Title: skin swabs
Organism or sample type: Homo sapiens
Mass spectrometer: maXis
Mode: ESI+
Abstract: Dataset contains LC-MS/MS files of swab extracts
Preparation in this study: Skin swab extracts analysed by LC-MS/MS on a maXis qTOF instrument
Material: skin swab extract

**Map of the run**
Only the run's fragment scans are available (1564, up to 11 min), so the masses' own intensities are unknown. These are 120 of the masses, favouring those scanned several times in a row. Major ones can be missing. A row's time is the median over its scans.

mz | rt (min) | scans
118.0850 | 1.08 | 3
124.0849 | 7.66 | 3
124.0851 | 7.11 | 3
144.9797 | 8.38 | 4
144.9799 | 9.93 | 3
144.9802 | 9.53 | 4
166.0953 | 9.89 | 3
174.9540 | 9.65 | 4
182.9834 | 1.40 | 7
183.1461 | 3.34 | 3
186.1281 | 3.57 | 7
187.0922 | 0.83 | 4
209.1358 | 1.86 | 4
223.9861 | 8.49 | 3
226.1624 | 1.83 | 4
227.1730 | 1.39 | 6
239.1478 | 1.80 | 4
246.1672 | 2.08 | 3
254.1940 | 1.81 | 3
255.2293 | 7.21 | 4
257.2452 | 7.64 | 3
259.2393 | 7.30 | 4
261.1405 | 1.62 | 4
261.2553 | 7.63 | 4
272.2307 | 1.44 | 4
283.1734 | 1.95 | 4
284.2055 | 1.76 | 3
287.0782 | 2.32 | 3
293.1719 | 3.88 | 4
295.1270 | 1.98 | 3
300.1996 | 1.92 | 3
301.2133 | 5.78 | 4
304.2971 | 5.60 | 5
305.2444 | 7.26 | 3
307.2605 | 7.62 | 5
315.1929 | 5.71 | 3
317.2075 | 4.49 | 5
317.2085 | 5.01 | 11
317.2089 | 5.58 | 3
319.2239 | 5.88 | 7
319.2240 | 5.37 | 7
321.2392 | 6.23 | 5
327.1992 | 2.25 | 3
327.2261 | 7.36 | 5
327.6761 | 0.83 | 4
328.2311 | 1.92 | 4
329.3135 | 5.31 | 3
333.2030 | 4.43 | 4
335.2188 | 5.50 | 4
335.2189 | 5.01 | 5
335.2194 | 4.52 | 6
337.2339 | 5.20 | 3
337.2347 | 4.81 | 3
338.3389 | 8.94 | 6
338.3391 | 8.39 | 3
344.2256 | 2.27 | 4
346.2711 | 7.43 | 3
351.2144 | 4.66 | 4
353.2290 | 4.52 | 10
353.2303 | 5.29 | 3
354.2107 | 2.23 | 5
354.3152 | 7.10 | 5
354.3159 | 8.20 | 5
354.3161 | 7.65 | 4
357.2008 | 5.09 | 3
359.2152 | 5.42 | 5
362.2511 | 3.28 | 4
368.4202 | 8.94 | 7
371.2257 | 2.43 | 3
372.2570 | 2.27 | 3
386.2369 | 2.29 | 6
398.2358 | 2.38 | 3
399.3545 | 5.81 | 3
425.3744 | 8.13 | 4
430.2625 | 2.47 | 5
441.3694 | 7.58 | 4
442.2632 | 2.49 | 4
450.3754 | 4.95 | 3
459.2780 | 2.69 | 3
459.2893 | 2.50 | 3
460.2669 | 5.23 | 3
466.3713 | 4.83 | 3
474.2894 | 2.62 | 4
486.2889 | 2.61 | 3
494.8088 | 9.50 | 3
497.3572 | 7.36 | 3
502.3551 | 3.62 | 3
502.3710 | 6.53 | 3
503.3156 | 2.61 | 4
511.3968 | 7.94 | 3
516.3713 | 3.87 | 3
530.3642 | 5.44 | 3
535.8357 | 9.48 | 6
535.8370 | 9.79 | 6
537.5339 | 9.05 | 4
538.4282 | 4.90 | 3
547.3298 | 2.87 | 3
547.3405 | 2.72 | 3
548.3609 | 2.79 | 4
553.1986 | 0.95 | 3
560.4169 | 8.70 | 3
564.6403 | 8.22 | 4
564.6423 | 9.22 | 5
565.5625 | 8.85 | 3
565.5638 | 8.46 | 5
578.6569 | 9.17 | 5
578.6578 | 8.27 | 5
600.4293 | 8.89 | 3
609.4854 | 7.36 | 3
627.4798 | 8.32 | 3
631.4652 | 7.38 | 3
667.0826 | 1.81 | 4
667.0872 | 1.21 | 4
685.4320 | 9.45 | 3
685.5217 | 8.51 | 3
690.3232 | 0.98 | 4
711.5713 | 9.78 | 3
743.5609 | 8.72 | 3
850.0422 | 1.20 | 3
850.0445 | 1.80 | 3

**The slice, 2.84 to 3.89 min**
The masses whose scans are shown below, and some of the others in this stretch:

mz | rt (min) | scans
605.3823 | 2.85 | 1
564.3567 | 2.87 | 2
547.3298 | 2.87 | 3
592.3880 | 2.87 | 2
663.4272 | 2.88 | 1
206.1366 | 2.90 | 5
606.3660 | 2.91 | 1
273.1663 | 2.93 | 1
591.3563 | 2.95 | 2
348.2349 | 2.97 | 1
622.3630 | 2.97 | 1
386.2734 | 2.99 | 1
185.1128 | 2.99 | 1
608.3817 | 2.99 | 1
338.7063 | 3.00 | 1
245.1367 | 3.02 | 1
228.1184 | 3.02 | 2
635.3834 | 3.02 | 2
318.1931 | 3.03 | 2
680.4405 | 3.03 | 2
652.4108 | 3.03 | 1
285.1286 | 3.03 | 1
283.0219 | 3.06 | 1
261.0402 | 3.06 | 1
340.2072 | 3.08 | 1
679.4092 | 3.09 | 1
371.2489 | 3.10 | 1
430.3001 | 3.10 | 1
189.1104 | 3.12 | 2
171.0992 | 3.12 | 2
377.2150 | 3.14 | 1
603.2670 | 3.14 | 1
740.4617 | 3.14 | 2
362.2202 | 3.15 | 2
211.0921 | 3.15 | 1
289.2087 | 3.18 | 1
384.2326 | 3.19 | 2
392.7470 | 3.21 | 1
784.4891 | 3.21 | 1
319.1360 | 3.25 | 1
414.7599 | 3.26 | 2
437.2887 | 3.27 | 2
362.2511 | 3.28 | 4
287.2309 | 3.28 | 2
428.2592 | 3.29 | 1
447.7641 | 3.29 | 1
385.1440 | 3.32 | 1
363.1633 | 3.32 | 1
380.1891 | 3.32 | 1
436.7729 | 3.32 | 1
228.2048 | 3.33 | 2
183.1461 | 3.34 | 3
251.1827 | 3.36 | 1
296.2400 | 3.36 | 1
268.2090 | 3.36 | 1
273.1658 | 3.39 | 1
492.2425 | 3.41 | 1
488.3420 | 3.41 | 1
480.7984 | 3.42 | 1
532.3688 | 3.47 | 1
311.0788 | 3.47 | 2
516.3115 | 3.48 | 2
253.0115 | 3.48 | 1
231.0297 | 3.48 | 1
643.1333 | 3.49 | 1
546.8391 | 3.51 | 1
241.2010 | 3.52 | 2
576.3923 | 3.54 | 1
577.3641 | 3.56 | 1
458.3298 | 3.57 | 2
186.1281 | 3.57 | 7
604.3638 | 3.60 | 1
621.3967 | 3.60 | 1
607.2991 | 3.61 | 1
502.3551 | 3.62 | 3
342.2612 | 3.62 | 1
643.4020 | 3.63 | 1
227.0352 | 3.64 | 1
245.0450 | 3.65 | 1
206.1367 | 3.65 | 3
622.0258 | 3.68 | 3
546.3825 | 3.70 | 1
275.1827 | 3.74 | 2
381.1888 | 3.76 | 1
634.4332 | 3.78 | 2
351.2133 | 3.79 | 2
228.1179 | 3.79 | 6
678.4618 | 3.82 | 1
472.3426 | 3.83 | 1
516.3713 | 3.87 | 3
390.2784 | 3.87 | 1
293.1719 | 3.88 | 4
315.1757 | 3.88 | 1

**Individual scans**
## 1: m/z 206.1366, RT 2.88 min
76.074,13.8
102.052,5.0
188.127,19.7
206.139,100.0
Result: Assigned ions: 188.127 C9H18NO3+, 76.074 C3H10NO+. [M+H]+ of C9H19NO4, probably Dexpanthenol, CC(C)(CO)C(O)C(=O)NCCCO. Estimated probability 0.82. Class: Fatty Acyls.
Possible structures for C9H19NO4 [M+H]+ (probability): 82% Dexpanthenol, CC(C)(CO)C(O)C(=O)NCCCO; 18% something else

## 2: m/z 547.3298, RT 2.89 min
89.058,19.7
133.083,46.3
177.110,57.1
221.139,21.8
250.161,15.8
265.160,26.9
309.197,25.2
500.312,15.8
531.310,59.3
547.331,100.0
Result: Tentative composition C24H51O13+. This scan alone may not settle the call. Much of the strong signal is not assigned to this ion.

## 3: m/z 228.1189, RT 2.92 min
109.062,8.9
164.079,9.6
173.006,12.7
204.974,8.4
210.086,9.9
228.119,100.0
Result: C9H19NNaO4+; most likely C9H19NO4 as [M+Na]+. No structure assigned. This ion alone may not settle the call. Estimated probability 0.84.

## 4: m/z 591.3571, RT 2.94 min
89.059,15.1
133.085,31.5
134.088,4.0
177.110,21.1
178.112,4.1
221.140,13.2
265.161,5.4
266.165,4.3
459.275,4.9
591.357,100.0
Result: Fragment formulas: 177.110 C8H17O4+, 133.085 C6H13O3+. [M+H]+ of C26H54O14, probably HO-PEG13-OH, OCCOCCOCCOCCOCCOCCOCCOCCOCCOCCOCCOCCOCCO. Estimated probability 0.75.
Possible structures for C26H54O14 [M+H]+ (probability): 75% HO-PEG13-OH, OCCOCCOCCOCCOCCOCCOCCOCCOCCOCCOCCOCCOCCO; 25% something else

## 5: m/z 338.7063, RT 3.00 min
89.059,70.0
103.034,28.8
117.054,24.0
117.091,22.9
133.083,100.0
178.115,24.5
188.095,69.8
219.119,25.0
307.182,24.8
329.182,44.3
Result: Small ions: 117.054 C5H9O3+, 89.059 C4H9O2+. Commonly read as 89.059 (polyethylene glycol unit), though other structures fit.

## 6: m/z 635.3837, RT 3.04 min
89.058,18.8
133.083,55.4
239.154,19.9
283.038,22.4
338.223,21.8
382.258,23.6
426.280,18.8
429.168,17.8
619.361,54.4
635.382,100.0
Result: Tentative composition C28H59O15+. This scan alone may not settle the call. Much of the strong signal is not assigned to this ion.

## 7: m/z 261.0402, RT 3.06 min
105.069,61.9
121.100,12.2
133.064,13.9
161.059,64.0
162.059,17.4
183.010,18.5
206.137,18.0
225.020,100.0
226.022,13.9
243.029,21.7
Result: Candidate ion formulas, none certain: C10H13O6S+, score 0.25. Neutral losses: H2O to 243.029, 2 H2O to 225.020.

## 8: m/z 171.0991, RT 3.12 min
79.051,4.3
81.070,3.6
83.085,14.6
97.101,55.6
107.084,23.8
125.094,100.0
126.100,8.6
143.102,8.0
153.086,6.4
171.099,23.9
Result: Candidate ion formulas, none certain: C7H16NaO3+, score 0.14. Neutral losses: CH2O2 to 125.094, CH2O2 + H2O to 107.084. Small ions: 97.101 C7H13+, 83.085 C6H11+.

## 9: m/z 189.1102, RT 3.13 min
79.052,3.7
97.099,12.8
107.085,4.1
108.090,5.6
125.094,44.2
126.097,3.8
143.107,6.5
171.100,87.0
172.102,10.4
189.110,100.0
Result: [M+H]+, C9H16O4, O=C(O)CCCCCCCC(=O)O, Azelaic acid [level 2]

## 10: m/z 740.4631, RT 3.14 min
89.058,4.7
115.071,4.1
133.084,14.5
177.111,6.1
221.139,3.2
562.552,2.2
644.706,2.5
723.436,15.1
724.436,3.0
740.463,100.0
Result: Tentative composition C32H70NO17+. This scan alone may not settle the call.

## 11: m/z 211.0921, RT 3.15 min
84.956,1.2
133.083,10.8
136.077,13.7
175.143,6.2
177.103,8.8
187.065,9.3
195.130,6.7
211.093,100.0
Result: Elutes with scan 9, and the two masses fit one molecule, C9H16O4, as [M+H]+ there and [M+Na]+ here. So this ion is probably C9H16NaO4+.

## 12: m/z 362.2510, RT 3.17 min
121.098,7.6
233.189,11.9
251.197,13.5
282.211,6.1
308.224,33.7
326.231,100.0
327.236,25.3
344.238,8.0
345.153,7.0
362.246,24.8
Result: Assigned product ions: 326.231 C18H32NO4+, 308.224 C18H30NO3+, 251.197 C16H27O2+, 233.189 C16H25O+. C18H36NO6+; most likely C18H35NO6 as [M+H]+. No structure assigned. Estimated probability 0.94. Class: Carboxylic acids and derivatives.
Possible structures for C18H35NO6 [M+H]+ (probability): 17% O=C(O)CNC(=O)CCCCCCCC(O)C(O)CCCCCCO (in silico); 83% something else

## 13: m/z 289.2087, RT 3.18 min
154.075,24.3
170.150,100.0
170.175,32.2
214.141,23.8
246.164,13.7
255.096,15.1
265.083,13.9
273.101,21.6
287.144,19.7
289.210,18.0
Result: Tentative composition C14H29N2O4+. This scan alone may not settle the call.

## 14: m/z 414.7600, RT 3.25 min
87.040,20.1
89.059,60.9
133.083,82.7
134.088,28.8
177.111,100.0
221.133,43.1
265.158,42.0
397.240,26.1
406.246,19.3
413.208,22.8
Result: Small ions: 89.059 C4H9O2+. Commonly read as 89.059 (polyethylene glycol unit), though other structures fit.

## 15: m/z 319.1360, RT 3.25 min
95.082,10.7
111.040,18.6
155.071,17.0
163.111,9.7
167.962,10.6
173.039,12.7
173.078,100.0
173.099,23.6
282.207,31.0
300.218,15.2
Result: Neutral losses: C6H10O4 to 173.078.

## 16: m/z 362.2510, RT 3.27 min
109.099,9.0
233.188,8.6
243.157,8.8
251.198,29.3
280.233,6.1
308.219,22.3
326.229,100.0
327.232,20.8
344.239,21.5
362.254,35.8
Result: C18H36NO6+; most likely C18H35NO6 as [M+H]+. No structure assigned. Estimated probability 0.92. Class: Carboxylic acids and derivatives. This scan alone may not settle the call.
Possible structures for C18H35NO6 [M+H]+ (probability): 17% O=C(O)CNC(=O)CCCCCCCC(O)C(O)CCCCCCO (in silico); 83% something else

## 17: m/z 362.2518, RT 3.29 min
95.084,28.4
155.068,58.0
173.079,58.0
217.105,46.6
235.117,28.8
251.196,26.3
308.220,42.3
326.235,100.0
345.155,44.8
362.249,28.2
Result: C18H36NO6+; most likely C18H35NO6 as [M+H]+. No structure assigned. Estimated probability 0.90. Class: Carboxylic acids and derivatives. This scan alone may not settle the call.
Possible structures for C18H35NO6 [M+H]+ (probability): 17% O=C(O)CNC(=O)CCCCCCCC(O)C(O)CCCCCCO (in silico); 83% something else

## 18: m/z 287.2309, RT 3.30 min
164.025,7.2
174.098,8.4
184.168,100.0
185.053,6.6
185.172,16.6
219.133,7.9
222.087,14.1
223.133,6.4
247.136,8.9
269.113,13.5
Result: Tentative composition C15H31N2O3+. This scan alone may not settle the call. Estimated probability 0.74.
Possible structures for C15H30N2O3 [M+H]+ (probability): 29% carboxymethyl-dimethyl-[3-(octanoylamino)propyl]azanium, CCCCCCCC(=O)NCCC[N+](C)(C)CC(=O)[O-]; 71% something else

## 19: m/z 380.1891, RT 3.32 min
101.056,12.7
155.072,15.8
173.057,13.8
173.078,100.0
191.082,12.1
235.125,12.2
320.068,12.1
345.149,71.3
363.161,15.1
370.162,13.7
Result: Neutral losses: NH3 to 363.161, H2O + NH3 to 345.149.

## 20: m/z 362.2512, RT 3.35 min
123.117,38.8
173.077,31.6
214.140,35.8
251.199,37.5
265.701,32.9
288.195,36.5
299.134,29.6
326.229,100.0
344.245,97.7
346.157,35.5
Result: Composition C18H36NO6+; not identified further. This scan alone may not settle the call.

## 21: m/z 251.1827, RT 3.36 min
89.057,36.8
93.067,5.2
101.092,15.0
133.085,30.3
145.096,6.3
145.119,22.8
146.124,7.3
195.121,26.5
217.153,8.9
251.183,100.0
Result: Tentative composition C12H27O5+. This scan alone may not settle the call.

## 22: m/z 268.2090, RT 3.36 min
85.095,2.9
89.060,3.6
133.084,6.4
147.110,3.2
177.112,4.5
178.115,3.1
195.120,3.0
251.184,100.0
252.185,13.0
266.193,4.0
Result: Candidate ion formulas, none certain: C16H30NS+, score 0.30. Neutral losses: NH3 to 251.184.

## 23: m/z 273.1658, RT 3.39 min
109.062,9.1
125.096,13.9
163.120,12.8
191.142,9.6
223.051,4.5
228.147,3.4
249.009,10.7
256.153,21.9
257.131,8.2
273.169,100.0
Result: Tentative composition C12H26NaO5+. This ion alone may not settle the call.

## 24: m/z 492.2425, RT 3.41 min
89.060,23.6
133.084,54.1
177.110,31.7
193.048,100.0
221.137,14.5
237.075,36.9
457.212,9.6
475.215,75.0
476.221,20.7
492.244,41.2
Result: Assigned product ions: 475.215 C22H35O11+, 237.075 C12H13O5+, 193.048 C10H9O4+. C22H38NO11+; most likely C22H34O11 as [M+NH4]+. No structure assigned. Estimated probability 0.92. Class: Benzene and substituted derivatives.
Possible structures for C22H34O11 [M+NH4]+ (probability): 12% O=C(O)c1ccccc1C(=O)OCCOCCOCCOCCOCCOCCOCCO (in silico); 88% something else

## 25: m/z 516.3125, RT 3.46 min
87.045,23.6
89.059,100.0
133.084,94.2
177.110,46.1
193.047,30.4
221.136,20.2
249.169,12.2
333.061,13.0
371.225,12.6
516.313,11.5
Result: Small ions: 89.059 C4H9O2+, 87.045 C4H7O2+. Commonly read as 89.059 (polyethylene glycol unit), though other structures fit.

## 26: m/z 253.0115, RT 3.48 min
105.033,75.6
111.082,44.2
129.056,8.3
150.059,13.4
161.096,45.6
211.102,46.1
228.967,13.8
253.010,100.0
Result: [M+H]+ of C10H8N2O2S2; best candidate, uncertain: N-(4-oxo-2-sulfanylidene-1,3-thiazolidin-3-yl)benzamide, O=C(NN1C(=O)CSC1=S)c1ccccc1.

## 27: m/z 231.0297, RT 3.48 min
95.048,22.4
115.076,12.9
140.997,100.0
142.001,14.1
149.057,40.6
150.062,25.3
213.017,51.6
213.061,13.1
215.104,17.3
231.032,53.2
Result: Candidate ion formulas, none certain: C7H12NaO5S+, score 0.68. If right, neutral C7H12O5S, [M+Na]+. If C7H12NaO5S+: peaks explained: 213.017 C7H10NaO4S+, 140.997 C4H6NaO2S+.

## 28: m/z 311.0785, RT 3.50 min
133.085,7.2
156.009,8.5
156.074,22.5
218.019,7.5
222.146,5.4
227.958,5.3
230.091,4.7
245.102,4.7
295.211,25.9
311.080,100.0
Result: Assigned product ions: 245.102 C12H13N4O2+, 230.091 C12H12N3O2+. Tentative composition C12H15N4O4S+.

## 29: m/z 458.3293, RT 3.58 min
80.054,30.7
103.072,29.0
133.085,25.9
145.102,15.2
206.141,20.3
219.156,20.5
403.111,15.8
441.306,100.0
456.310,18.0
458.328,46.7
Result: Neutral losses: NH3 to 441.306.

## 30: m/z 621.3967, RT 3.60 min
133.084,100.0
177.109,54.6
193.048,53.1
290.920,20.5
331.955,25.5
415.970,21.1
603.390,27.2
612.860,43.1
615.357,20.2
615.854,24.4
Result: Neutral losses: H2O to 603.390.

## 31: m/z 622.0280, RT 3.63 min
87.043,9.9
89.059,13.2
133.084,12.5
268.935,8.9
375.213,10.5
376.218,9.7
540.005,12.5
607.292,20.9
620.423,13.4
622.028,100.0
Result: Small ions: 89.059 C4H9O2+, 87.043 C4H7O2+. Commonly read as 89.059 (polyethylene glycol unit), though other structures fit.

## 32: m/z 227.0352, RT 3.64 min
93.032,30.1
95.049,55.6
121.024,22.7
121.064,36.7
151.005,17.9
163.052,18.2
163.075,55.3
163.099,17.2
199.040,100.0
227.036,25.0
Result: Candidate ion formulas, none certain: C10H11O4S+, score 0.26. Neutral losses: CO to 199.040.

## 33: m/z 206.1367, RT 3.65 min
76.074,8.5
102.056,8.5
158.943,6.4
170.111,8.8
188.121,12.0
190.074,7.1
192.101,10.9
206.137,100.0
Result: Tentative composition C9H20NO4+. This scan alone may not settle the call.

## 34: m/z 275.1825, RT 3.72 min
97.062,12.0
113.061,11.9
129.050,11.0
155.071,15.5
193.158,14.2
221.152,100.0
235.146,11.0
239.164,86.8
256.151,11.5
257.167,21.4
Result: Candidate ion formulas, none certain: C14H27O5+, score 0.11. Neutral losses: 2 H2O to 239.164, 3 H2O to 221.152.

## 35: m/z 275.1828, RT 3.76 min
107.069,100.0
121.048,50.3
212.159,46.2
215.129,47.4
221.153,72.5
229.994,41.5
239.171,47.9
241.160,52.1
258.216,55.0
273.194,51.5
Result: Neutral losses: 3 H2O to 221.153. Small ions: 107.069 C4H11O3+.

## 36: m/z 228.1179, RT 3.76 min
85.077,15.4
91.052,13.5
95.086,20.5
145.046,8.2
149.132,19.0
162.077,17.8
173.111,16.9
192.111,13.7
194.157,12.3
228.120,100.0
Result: Tentative composition C9H19NNaO4+. This ion alone may not settle the call.

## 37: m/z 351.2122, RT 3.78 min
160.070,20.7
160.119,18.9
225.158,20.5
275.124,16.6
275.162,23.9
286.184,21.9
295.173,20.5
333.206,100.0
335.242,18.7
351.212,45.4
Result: Composition C20H31O5+; not identified further. This scan alone may not settle the call. Much of the strong signal is not assigned to this ion.

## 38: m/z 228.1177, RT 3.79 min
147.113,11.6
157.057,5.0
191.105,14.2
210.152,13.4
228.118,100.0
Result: Composition C9H19NNaO4+; not identified further. This ion alone may not settle the call.

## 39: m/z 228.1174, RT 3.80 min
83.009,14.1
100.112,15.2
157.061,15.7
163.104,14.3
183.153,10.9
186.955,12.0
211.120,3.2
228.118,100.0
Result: Tentative composition C9H19NNaO4+. This ion alone may not settle the call. Estimated probability 0.68.

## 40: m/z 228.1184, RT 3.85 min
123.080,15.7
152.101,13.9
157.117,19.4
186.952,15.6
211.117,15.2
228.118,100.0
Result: Tentative composition C9H19NNaO4+. This ion alone may not settle the call.

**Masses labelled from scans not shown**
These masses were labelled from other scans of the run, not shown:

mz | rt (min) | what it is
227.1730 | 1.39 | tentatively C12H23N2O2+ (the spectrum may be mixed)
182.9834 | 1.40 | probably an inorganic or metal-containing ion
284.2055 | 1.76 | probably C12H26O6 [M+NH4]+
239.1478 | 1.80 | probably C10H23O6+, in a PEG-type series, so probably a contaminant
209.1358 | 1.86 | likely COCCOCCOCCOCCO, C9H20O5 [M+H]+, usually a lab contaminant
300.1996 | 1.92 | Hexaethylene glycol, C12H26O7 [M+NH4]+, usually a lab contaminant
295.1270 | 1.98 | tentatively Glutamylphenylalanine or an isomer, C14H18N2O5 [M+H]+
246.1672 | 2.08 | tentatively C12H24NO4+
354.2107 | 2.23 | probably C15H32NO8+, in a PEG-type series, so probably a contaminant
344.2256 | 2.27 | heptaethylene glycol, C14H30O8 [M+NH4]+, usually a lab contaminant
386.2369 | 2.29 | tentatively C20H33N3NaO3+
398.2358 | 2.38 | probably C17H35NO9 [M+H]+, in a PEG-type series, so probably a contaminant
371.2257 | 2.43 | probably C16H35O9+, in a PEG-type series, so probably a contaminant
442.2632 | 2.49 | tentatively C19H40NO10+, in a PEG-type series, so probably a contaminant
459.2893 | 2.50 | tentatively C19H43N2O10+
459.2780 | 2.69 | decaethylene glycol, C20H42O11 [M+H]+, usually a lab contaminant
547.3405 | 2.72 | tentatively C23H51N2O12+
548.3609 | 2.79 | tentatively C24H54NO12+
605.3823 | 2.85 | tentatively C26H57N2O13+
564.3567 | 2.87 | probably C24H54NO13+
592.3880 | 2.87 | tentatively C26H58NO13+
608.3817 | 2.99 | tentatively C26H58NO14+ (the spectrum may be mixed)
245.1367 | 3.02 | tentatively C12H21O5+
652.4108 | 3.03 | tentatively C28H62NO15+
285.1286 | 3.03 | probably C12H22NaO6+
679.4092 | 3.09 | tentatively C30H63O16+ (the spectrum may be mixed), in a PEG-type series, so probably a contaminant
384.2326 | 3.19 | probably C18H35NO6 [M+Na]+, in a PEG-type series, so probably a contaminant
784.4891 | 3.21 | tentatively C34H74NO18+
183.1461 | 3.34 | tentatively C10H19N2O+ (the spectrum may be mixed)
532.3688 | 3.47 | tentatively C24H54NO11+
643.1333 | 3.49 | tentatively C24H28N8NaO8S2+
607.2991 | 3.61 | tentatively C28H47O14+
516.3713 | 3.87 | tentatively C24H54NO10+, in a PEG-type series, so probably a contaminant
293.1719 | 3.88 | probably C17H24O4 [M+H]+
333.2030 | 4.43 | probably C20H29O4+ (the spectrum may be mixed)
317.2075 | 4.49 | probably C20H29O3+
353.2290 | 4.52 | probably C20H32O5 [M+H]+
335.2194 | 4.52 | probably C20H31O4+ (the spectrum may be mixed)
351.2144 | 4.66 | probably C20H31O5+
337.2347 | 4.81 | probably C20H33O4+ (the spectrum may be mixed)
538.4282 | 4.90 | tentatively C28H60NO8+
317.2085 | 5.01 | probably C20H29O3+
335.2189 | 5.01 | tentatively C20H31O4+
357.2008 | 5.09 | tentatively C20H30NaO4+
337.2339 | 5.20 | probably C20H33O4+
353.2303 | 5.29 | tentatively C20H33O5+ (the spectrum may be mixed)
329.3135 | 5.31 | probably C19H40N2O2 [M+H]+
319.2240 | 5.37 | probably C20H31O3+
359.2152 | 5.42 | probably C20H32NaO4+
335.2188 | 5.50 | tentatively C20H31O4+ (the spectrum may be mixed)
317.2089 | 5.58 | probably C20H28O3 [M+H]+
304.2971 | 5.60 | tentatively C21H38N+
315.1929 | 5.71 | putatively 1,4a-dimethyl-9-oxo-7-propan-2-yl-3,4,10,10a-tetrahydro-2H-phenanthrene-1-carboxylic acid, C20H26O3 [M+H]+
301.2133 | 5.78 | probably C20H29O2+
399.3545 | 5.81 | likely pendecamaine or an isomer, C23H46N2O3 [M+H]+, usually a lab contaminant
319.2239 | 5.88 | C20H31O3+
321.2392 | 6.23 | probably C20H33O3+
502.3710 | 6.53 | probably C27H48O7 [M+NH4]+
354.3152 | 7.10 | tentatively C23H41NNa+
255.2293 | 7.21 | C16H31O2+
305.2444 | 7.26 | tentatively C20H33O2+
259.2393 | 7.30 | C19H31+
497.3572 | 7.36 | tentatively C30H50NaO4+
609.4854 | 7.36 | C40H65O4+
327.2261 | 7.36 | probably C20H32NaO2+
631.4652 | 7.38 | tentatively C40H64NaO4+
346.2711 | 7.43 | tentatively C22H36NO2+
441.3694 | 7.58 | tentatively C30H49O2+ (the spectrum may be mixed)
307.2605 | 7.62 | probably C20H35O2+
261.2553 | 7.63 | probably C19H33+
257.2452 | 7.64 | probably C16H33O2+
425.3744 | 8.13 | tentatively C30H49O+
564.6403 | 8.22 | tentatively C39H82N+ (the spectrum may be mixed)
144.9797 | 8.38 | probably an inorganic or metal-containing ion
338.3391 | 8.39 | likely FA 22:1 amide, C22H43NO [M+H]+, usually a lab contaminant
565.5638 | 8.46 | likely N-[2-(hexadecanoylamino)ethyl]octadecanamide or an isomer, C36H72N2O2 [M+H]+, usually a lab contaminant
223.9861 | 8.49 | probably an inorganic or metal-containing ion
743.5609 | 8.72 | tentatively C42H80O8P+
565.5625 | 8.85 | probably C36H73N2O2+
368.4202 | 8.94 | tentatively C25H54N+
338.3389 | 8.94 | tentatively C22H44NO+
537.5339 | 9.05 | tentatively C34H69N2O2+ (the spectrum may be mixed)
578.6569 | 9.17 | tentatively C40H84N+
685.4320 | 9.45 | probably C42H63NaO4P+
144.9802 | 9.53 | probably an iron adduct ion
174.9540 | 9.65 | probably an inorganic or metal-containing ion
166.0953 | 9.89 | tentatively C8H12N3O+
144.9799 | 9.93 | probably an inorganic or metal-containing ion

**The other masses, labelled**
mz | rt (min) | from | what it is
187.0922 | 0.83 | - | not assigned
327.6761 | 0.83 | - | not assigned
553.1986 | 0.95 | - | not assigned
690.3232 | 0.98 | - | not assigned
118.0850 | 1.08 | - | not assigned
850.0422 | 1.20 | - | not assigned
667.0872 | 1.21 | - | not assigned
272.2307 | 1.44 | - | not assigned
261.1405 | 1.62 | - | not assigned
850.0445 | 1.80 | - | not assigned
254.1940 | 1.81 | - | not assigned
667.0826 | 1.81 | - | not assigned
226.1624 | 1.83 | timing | probably [M+NH4]+ of the molecule that gives 209.1358 (likely COCCOCCOCCOCCO), usually a lab contaminant
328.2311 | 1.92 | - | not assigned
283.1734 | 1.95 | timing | probably [M+H]+ of the molecule that gives 300.1996 (Hexaethylene glycol), usually a lab contaminant
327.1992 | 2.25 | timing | probably [M+H]+ of the molecule that gives 344.2256 (heptaethylene glycol), usually a lab contaminant
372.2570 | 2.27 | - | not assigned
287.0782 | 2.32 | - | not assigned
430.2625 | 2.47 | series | probably an ethoxylated polymer, one of a series with steps of C2H4O
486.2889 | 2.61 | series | probably an ethoxylated polymer, one of a series with steps of C2H4O
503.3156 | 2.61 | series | probably an ethoxylated polymer, one of a series with steps of C2H4O
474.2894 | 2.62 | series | probably an ethoxylated polymer, one of a series with steps of C2H4O
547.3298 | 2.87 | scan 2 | tentatively C24H51O13+ (the spectrum may be mixed), in a PEG-type series, so probably a contaminant
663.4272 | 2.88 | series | probably an ethoxylated polymer, one of a series with steps of C2H4O
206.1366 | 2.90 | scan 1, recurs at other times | likely Dexpanthenol, C9H19NO4 [M+H]+ (perhaps background, or a peak's tail)
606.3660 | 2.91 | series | probably an ethoxylated polymer, one of a series with steps of C2H4O
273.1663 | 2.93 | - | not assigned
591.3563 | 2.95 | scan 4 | likely HO-PEG13-OH, C26H54O14 [M+H]+, usually a lab contaminant
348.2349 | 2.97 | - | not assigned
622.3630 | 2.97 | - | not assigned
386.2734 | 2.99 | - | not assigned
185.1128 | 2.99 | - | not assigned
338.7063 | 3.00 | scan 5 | not assigned
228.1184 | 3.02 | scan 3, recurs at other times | probably C9H19NO4 [M+Na]+ (perhaps background, or a peak's tail)
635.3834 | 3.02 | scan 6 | tentatively C28H59O15+ (the spectrum may be mixed), in a PEG-type series, so probably a contaminant
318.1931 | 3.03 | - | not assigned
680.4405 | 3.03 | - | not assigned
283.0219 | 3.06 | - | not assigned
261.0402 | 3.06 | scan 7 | not assigned
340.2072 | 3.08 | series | probably an ethoxylated polymer, one of a series with steps of C2H4O
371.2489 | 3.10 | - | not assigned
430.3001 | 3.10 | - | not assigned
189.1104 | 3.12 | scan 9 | putatively Azelaic acid, C9H16O4 [M+H]+
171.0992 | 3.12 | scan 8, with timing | probably [M+H-H2O]+ of the molecule that gives 189.1104 (putatively Azelaic acid)
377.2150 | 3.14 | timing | probably [2M+H]+ of the molecule that gives 189.1104 (putatively Azelaic acid)
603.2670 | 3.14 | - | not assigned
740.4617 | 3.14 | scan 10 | tentatively C32H70NO17+
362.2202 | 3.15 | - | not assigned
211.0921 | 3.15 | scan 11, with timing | probably [M+Na]+ of the molecule that gives 189.1104 (putatively Azelaic acid)
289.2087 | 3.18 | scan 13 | tentatively C14H29N2O4+
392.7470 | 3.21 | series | probably an ethoxylated polymer, one of a series with steps of C2H4O
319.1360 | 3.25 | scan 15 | not assigned
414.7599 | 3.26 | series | probably an ethoxylated polymer, one of a series with steps of C2H4O
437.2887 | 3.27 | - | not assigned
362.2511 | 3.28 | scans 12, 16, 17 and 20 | probably C18H35NO6 [M+H]+
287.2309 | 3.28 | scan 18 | tentatively C15H31N2O3+
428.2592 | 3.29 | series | probably an ethoxylated polymer, one of a series with steps of C2H4O
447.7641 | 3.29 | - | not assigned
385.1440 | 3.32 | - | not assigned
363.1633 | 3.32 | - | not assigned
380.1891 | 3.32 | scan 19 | not assigned
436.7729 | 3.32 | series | probably an ethoxylated polymer, one of a series with steps of C2H4O
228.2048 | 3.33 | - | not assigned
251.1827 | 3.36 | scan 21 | tentatively C12H27O5+
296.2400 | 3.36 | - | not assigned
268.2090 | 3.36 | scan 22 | not assigned
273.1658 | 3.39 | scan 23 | tentatively C12H26NaO5+
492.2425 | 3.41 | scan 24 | probably C22H34O11 [M+NH4]+
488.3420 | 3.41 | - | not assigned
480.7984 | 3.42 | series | probably an ethoxylated polymer, one of a series with steps of C2H4O
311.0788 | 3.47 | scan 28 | tentatively C12H15N4O4S+
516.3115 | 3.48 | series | probably an ethoxylated polymer, one of a series with steps of C2H4O
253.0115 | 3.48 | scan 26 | tentatively N-(4-oxo-2-sulfanylidene-1,3-thiazolidin-3-yl)benzamide, C10H8N2O2S2 [M+H]+
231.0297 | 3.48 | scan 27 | not assigned
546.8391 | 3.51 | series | probably an ethoxylated polymer, one of a series with steps of C2H4O
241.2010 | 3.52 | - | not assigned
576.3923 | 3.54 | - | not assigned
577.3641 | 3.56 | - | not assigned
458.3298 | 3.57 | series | probably an ethoxylated polymer, one of a series with steps of C2H4O
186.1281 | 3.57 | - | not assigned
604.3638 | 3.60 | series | probably an ethoxylated polymer, one of a series with steps of C2H4O
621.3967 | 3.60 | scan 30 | not assigned
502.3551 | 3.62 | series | probably an ethoxylated polymer, one of a series with steps of C2H4O
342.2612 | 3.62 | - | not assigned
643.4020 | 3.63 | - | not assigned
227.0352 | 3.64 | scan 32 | not assigned
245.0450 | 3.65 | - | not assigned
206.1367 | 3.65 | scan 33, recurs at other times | tentatively C9H20NO4+ (perhaps background, or a peak's tail)
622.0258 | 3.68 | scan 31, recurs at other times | not assigned (perhaps background, or a peak's tail)
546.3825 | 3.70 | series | probably an ethoxylated polymer, one of a series with steps of C2H4O
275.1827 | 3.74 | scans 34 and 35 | not assigned
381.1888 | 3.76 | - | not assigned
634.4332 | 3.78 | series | probably an ethoxylated polymer, one of a series with steps of C2H4O
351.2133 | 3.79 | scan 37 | probably C20H31O5+ (the spectrum may be mixed)
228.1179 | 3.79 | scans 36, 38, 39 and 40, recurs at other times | tentatively C9H19NNaO4+ (perhaps background, or a peak's tail)
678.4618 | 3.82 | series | probably an ethoxylated polymer, one of a series with steps of C2H4O
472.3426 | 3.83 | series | probably an ethoxylated polymer, one of a series with steps of C2H4O
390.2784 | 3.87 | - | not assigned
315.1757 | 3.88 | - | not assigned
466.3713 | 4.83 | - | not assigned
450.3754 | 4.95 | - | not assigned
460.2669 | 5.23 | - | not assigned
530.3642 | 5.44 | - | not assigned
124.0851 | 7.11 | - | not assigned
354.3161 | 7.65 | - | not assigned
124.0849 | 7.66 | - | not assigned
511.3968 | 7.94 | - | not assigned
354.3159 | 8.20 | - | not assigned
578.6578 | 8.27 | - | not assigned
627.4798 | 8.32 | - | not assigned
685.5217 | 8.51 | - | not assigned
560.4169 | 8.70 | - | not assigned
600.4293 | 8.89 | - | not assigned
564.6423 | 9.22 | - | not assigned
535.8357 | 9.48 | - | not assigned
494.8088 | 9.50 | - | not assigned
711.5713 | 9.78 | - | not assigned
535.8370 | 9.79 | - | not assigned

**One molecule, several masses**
- At 1.86 min, 2 masses probably come from one molecule, likely COCCOCCOCCOCCO (C9H20O5), usually a lab contaminant: 209.1358 [M+H]+ and 226.1624 [M+NH4]+.
- At 1.92 min, 2 masses probably come from one molecule, Hexaethylene glycol (C12H26O7), usually a lab contaminant: 300.1996 [M+NH4]+ and 283.1734 [M+H]+.
- At 2.27 min, 2 masses probably come from one molecule, heptaethylene glycol (C14H30O8), usually a lab contaminant: 344.2256 [M+NH4]+ and 327.1992 [M+H]+.
- At 3.12 min, 4 masses probably come from one molecule, putatively Azelaic acid (C9H16O4): 189.1104 [M+H]+, 211.0921 [M+Na]+, 171.0992 [M+H-H2O]+ and 377.2150 [2M+H]+.